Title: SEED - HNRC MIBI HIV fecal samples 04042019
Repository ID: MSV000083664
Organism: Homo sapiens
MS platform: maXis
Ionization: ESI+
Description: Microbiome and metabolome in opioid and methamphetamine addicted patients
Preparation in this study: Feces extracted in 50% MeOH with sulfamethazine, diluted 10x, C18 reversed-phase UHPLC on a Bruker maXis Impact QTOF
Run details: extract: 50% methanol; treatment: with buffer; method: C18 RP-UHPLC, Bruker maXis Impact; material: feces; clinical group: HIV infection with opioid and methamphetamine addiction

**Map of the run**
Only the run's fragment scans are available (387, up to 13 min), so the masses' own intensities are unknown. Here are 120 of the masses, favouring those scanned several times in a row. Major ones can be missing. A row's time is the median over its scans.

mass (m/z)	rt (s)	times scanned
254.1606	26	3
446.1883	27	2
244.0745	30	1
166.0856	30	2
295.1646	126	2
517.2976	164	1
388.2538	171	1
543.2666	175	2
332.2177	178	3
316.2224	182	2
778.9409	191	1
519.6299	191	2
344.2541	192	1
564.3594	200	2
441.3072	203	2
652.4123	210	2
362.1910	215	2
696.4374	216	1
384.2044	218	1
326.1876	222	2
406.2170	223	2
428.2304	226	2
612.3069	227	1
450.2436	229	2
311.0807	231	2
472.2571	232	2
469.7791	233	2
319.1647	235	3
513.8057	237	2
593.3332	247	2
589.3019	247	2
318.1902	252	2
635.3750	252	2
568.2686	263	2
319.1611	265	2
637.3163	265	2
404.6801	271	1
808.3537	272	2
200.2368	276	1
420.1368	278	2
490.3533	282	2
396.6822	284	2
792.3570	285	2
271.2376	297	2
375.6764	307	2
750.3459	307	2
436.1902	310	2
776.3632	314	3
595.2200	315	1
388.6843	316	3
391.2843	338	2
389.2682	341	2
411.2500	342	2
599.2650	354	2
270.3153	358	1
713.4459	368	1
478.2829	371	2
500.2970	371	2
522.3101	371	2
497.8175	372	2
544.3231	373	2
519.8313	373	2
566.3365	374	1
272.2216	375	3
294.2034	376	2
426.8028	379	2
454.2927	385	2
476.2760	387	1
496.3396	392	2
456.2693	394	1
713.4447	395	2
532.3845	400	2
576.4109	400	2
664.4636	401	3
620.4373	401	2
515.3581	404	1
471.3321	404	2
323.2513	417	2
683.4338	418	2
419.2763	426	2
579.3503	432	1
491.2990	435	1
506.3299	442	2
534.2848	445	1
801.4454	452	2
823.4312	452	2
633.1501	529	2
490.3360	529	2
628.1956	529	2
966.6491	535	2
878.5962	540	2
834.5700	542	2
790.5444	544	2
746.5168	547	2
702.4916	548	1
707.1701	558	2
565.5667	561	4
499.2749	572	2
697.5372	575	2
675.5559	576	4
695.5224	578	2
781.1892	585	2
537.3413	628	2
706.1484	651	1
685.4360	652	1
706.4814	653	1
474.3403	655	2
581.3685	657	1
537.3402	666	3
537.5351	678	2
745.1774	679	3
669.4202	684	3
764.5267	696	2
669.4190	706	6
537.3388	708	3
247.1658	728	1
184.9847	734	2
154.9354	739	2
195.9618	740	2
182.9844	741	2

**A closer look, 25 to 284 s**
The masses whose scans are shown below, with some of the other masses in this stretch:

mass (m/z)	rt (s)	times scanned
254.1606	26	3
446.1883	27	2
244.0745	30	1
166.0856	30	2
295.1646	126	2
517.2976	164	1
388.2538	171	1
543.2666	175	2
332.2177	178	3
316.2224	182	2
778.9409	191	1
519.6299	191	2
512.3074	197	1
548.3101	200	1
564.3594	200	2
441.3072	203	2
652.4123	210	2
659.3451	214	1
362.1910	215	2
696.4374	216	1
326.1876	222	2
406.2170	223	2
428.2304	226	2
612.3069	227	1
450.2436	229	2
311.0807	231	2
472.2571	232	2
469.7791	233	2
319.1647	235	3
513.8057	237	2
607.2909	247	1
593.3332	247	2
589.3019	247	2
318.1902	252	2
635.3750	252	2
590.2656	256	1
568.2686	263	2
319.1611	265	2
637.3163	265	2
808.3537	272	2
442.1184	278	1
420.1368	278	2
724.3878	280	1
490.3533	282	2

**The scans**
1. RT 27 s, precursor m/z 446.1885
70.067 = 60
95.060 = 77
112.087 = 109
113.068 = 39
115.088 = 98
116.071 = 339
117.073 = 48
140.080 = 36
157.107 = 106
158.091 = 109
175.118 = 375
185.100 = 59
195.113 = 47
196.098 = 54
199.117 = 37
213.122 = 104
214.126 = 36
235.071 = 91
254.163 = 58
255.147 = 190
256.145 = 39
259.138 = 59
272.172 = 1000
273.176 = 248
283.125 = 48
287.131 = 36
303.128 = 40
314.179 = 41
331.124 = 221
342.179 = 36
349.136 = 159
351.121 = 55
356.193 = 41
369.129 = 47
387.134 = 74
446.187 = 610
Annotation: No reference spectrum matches. Formula: undetermined. Low-mass fragments fit 157.107 C6H13N4O+, 116.071 C5H10NO2+, 95.060 C5H7N2+.

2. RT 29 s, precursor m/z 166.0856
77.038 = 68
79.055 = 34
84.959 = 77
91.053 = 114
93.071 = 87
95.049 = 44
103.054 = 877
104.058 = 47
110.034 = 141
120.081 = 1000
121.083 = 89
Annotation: [M+H]+ of Phenylalanine (C9H11NO2); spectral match. NC(Cc1ccccc1)C(=O)O

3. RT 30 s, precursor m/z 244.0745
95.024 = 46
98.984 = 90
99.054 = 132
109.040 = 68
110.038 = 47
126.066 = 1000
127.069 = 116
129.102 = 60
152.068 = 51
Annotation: Likely formula C9H13N3O3S ([M+H]+, ion C9H14N3O3S+). (p = 0.77).
Ranked candidates for C9H13N3O3S [M+H]+: Cc1cn(C2CSC(CO)O2)c(=O)nc1N (42%); not listed (58%)

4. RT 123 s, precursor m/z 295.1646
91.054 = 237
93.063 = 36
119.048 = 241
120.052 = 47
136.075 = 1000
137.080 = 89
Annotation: H-Tyr-Leu-OH, CC(C)CC(NC(=O)C(N)Cc1ccc(O)cc1)C(=O)O or a close isomer (C15H22N2O4, [M+H]+). (p = 0.95).
Ranked candidates for C15H22N2O4 [M+H]+: H-Tyr-Leu-OH, CC(C)CC(NC(=O)C(N)Cc1ccc(O)cc1)C(=O)O (41%); H-Tyr-Ile-OH, CCC(C)C(NC(=O)C(N)Cc1ccc(O)cc1)C(=O)O (9%); not listed (50%)

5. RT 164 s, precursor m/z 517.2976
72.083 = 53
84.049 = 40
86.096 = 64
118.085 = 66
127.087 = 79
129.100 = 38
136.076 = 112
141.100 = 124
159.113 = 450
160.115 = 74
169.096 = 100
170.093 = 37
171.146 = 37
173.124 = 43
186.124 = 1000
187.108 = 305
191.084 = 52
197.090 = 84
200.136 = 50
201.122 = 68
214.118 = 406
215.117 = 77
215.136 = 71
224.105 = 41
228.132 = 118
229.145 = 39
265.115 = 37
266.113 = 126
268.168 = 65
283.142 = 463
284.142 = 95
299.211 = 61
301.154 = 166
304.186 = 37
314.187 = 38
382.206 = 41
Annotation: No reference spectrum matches. Formula: undetermined. Low-mass fragments fit 136.076 C8H10NO+, 127.087 C6H11N2O+, 118.085 C5H12NO2+, 86.096 C5H12N+.

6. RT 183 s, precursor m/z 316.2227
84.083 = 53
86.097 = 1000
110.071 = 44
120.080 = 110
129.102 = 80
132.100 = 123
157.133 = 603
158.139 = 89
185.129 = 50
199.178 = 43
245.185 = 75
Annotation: Likely formula C15H29N3O4 ([M+H]+, ion C15H30N3O4+). (p = 0.98).
Ranked candidates for C15H29N3O4 [M+H]+: Ala-Ile-Ile, CCC(C)C(NC(=O)C(NC(=O)C(C)N)C(C)CC)C(=O)O (8%); Ala-Ile-Leu, CCC(C)C(NC(=O)C(C)N)C(=O)NC(CC(C)C)C(=O)O (6%); Ala-Leu-Ile, CCC(C)C(NC(=O)C(CC(C)C)NC(=O)C(C)N)C(=O)O (5%); Ala-Leu-Leu, CC(C)CC(NC(=O)C(CC(C)C)NC(=O)C(C)N)C(=O)O (3%); not listed (78%)

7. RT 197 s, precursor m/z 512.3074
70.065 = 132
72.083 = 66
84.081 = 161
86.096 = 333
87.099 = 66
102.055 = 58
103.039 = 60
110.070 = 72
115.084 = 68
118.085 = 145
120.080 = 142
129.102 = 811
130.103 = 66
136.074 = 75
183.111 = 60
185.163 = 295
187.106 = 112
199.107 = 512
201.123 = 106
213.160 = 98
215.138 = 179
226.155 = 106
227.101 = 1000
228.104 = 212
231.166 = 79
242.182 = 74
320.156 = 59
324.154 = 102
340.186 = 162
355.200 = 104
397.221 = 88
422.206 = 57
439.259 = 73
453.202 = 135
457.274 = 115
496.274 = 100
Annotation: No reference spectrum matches. Formula: undetermined. Low-mass fragments fit 129.102 C6H13N2O+, 120.080 C8H10N+, 118.085 C5H12NO2+, 86.096 C5H12N+, 84.081 C5H10N+.

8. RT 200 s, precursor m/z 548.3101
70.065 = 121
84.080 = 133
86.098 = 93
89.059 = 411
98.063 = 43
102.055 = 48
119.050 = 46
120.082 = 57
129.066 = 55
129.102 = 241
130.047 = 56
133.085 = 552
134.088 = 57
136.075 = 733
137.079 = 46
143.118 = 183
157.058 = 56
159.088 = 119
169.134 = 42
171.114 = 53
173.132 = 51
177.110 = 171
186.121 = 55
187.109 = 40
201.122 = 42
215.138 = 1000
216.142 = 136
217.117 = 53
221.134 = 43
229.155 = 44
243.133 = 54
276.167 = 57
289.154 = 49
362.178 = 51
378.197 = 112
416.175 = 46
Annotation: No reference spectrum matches. Formula: undetermined. Low-mass fragments fit 173.132 C13H17+, 143.118 C7H15N2O+, 89.059 C4H9O2+, 84.080 C5H10N+, 70.065 C4H8N+.

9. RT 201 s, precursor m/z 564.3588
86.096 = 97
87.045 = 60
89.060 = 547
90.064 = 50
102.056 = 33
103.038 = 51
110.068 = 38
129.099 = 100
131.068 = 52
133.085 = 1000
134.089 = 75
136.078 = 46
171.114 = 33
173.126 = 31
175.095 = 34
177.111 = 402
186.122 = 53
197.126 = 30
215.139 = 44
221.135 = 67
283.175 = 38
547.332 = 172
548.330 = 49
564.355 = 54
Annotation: Ion formula C24H54NO13+; adduct and structure open. (p = 1.00) Likely class: Organooxygen compounds.

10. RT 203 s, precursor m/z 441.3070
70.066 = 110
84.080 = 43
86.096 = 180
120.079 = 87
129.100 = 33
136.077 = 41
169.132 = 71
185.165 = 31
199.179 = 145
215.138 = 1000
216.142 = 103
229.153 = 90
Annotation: Likely formula C22H40N4O5 ([M+H]+, ion C22H41N4O5+). (p = 0.97).
Ranked candidates for C22H40N4O5 [M+H]+: CCC(C)C(NC(=O)C(N)CC(C)C)C(=O)N1CCCC1C(=O)NC(C(=O)O)C(C)C (in silico) (4%); CC(C)CC(N)C(=O)NC(CC(C)C)C(=O)N1CCCC1C(=O)NC(C(=O)O)C(C)C (in silico) (3%); CCC(C)C(N)C(=O)NC(C(=O)N1CCCC1C(=O)NC(C(=O)O)C(C)C)C(C)CC (in silico) (3%); not listed (90%)

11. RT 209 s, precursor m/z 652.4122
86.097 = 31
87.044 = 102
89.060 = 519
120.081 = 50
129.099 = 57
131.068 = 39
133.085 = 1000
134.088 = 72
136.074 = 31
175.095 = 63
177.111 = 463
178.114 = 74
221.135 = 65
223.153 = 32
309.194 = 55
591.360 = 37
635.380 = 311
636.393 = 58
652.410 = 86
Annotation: [M+NH4]+ of C28H58O15. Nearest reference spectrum HO-PEG14-OH, OCCOCCOCCOCCOCCOCCOCCOCCOCCOCCOCCOCCOCCOCCO; the fit is partial, so an isomer is as likely.

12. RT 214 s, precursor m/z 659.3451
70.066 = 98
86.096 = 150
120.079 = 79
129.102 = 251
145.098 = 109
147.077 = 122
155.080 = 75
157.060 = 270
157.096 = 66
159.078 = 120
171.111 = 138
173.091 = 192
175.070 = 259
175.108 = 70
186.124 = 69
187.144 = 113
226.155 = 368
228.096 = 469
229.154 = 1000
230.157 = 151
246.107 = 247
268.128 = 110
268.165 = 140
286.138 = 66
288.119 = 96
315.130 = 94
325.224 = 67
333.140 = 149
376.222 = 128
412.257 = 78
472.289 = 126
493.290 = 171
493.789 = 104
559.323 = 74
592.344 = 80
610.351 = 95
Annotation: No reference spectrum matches. Formula: undetermined. Low-mass fragments fit 173.091 C7H13N2O3+, 157.060 C6H9N2O3+, 86.096 C5H12N+.

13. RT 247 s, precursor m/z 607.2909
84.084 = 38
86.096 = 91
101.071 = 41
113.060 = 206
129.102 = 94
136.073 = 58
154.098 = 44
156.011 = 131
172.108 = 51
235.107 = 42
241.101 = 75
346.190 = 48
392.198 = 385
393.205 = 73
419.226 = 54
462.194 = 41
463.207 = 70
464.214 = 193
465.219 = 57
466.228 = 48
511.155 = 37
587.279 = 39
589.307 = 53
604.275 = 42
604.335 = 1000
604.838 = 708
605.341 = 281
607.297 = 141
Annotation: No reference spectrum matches. Formula: undetermined. Low-mass fragments fit 113.060 C6H9O2+, 86.096 C5H12N+.

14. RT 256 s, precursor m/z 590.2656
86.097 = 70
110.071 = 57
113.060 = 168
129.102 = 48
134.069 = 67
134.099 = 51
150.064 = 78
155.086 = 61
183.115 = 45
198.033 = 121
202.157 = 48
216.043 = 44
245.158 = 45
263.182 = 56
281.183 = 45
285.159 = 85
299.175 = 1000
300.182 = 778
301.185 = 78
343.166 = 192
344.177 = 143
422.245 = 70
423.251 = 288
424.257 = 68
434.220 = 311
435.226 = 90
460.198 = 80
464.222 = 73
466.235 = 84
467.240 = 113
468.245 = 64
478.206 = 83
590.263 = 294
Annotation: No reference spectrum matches. Formula: undetermined. Low-mass fragments fit 113.060 C6H9O2+, 86.097 C5H12N+.

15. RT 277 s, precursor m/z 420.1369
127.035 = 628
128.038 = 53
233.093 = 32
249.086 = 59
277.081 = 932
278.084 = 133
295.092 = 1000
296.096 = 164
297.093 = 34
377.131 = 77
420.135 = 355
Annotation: Best structure, with high confidence: Dolutegravir, CC1CCOC2Cn3cc(C(=O)NCc4ccc(F)cc4F)c(=O)c(O)c3C(=O)N12 (C20H19F2N3O5, [M+H]+). (p = 0.97). Likely class: Pyridines and derivatives.
Ranked candidates for C20H19F2N3O5 [M+H]+: Dolutegravir, CC1CCOC2Cn3cc(C(=O)NCc4ccc(F)cc4F)c(=O)c(O)c3C(=O)N12 (97%); not listed (3%)

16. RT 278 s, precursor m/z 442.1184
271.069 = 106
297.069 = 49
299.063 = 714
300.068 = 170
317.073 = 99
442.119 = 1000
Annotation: Elutes with scan 15, and together they fit one molecule, C20H19F2N3O5, as [M+H]+ there and [M+Na]+ here. [M+Na]+ of C20H19F2N3O5, probably Dolutegravir, CC1CCOC2Cn3cc(C(=O)NCc4ccc(F)cc4F)c(=O)c(O)c3C(=O)N12. (p = 0.87).
Ranked candidates for C20H19F2N3O5 [M+Na]+: Dolutegravir, CC1CCOC2Cn3cc(C(=O)NCc4ccc(F)cc4F)c(=O)c(O)c3C(=O)N12 (87%); not listed (13%)

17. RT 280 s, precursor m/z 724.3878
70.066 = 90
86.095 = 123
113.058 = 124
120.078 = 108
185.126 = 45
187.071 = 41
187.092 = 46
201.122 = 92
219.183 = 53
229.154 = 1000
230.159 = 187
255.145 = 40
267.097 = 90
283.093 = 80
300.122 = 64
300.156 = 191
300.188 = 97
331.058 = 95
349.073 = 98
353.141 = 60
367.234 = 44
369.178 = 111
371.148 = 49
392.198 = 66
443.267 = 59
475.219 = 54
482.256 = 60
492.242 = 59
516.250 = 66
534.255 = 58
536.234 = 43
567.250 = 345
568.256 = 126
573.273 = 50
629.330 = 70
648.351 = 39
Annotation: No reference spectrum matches. Formula: undetermined. Low-mass fragments fit 86.095 C5H12N+, 70.066 C4H8N+.

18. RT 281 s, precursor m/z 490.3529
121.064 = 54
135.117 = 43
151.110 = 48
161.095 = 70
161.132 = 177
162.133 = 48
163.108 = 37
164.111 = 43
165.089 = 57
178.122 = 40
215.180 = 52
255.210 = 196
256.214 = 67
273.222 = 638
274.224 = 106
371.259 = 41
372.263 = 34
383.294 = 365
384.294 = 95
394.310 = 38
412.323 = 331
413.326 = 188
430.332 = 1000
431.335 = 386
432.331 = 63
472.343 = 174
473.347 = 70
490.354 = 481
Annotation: Likely formula C29H47NO5 ([M+H]+, ion C29H48NO5+). (p = 0.94).
Ranked candidates for C29H47NO5 [M+H]+: CC(=O)OC1CC(CO)CNC12OC1CC3C4CCC5CC(O)CCC5(C)C4CCC3(C)C1C2C (in silico) (15%); CC(=O)OC1CCC2(C)C(CCC3C2CCC2(C)C3CC3OC4(NCC(CO)CC4O)C(C)C32)C1 (in silico) (3%); not listed (82%)

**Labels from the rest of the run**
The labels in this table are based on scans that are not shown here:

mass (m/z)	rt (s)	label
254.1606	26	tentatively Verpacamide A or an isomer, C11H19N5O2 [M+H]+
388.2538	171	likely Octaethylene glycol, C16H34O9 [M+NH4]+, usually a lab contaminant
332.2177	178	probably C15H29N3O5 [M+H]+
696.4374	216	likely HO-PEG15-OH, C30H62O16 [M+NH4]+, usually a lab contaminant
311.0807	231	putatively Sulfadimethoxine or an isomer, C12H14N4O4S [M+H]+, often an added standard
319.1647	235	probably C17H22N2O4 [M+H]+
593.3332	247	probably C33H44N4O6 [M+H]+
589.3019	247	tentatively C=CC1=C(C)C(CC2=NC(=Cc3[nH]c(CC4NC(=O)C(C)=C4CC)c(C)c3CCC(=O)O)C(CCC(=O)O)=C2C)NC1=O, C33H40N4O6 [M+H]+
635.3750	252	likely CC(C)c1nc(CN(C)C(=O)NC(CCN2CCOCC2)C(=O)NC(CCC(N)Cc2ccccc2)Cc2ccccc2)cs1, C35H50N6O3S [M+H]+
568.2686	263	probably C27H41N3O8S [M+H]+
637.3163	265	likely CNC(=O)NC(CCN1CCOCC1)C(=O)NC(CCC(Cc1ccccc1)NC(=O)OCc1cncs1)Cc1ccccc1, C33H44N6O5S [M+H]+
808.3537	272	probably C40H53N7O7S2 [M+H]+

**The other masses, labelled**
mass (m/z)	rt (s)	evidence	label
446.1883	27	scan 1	unknown
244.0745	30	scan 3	probably C9H13N3O3S [M+H]+
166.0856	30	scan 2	putatively Phenylalanine, C9H11NO2 [M+H]+
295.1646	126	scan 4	H-Tyr-Leu-OH or an isomer, C15H22N2O4 [M+H]+
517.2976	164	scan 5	unknown
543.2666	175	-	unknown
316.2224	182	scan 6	probably C15H29N3O4 [M+H]+
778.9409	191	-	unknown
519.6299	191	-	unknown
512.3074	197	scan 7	unknown
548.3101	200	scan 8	unknown
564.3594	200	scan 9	C24H54NO13+, in a PEG-type series, so probably a contaminant
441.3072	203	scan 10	probably C22H40N4O5 [M+H]+
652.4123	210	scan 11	tentatively HO-PEG14-OH or an isomer, C28H58O15 [M+NH4]+, usually a lab contaminant
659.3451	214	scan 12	unknown
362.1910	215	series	likely an ethoxylated polymer, one of a series 44.026 Da apart in neutral mass
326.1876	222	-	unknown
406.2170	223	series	likely an ethoxylated polymer, one of a series 44.026 Da apart in neutral mass
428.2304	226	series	likely an ethoxylated polymer, one of a series 44.026 Da apart in neutral mass
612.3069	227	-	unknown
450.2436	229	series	likely an ethoxylated polymer, one of a series 44.026 Da apart in neutral mass
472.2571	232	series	likely an ethoxylated polymer, one of a series 44.026 Da apart in neutral mass
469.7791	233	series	likely an ethoxylated polymer, one of a series 44.026 Da apart in neutral mass
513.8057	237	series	likely an ethoxylated polymer, one of a series 44.026 Da apart in neutral mass
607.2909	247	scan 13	unknown
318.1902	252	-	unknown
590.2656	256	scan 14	unknown
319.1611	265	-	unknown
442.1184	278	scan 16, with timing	probably [M+Na]+ of the molecule that gives 420.1368 (Dolutegravir)
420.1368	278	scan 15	Dolutegravir, C20H19F2N3O5 [M+H]+
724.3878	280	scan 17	unknown
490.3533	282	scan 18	probably C29H47NO5 [M+H]+

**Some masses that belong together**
- At 278 s, 2 masses probably come from one molecule, Dolutegravir (C20H19F2N3O5): 420.1368 [M+H]+ and 442.1184 [M+Na]+.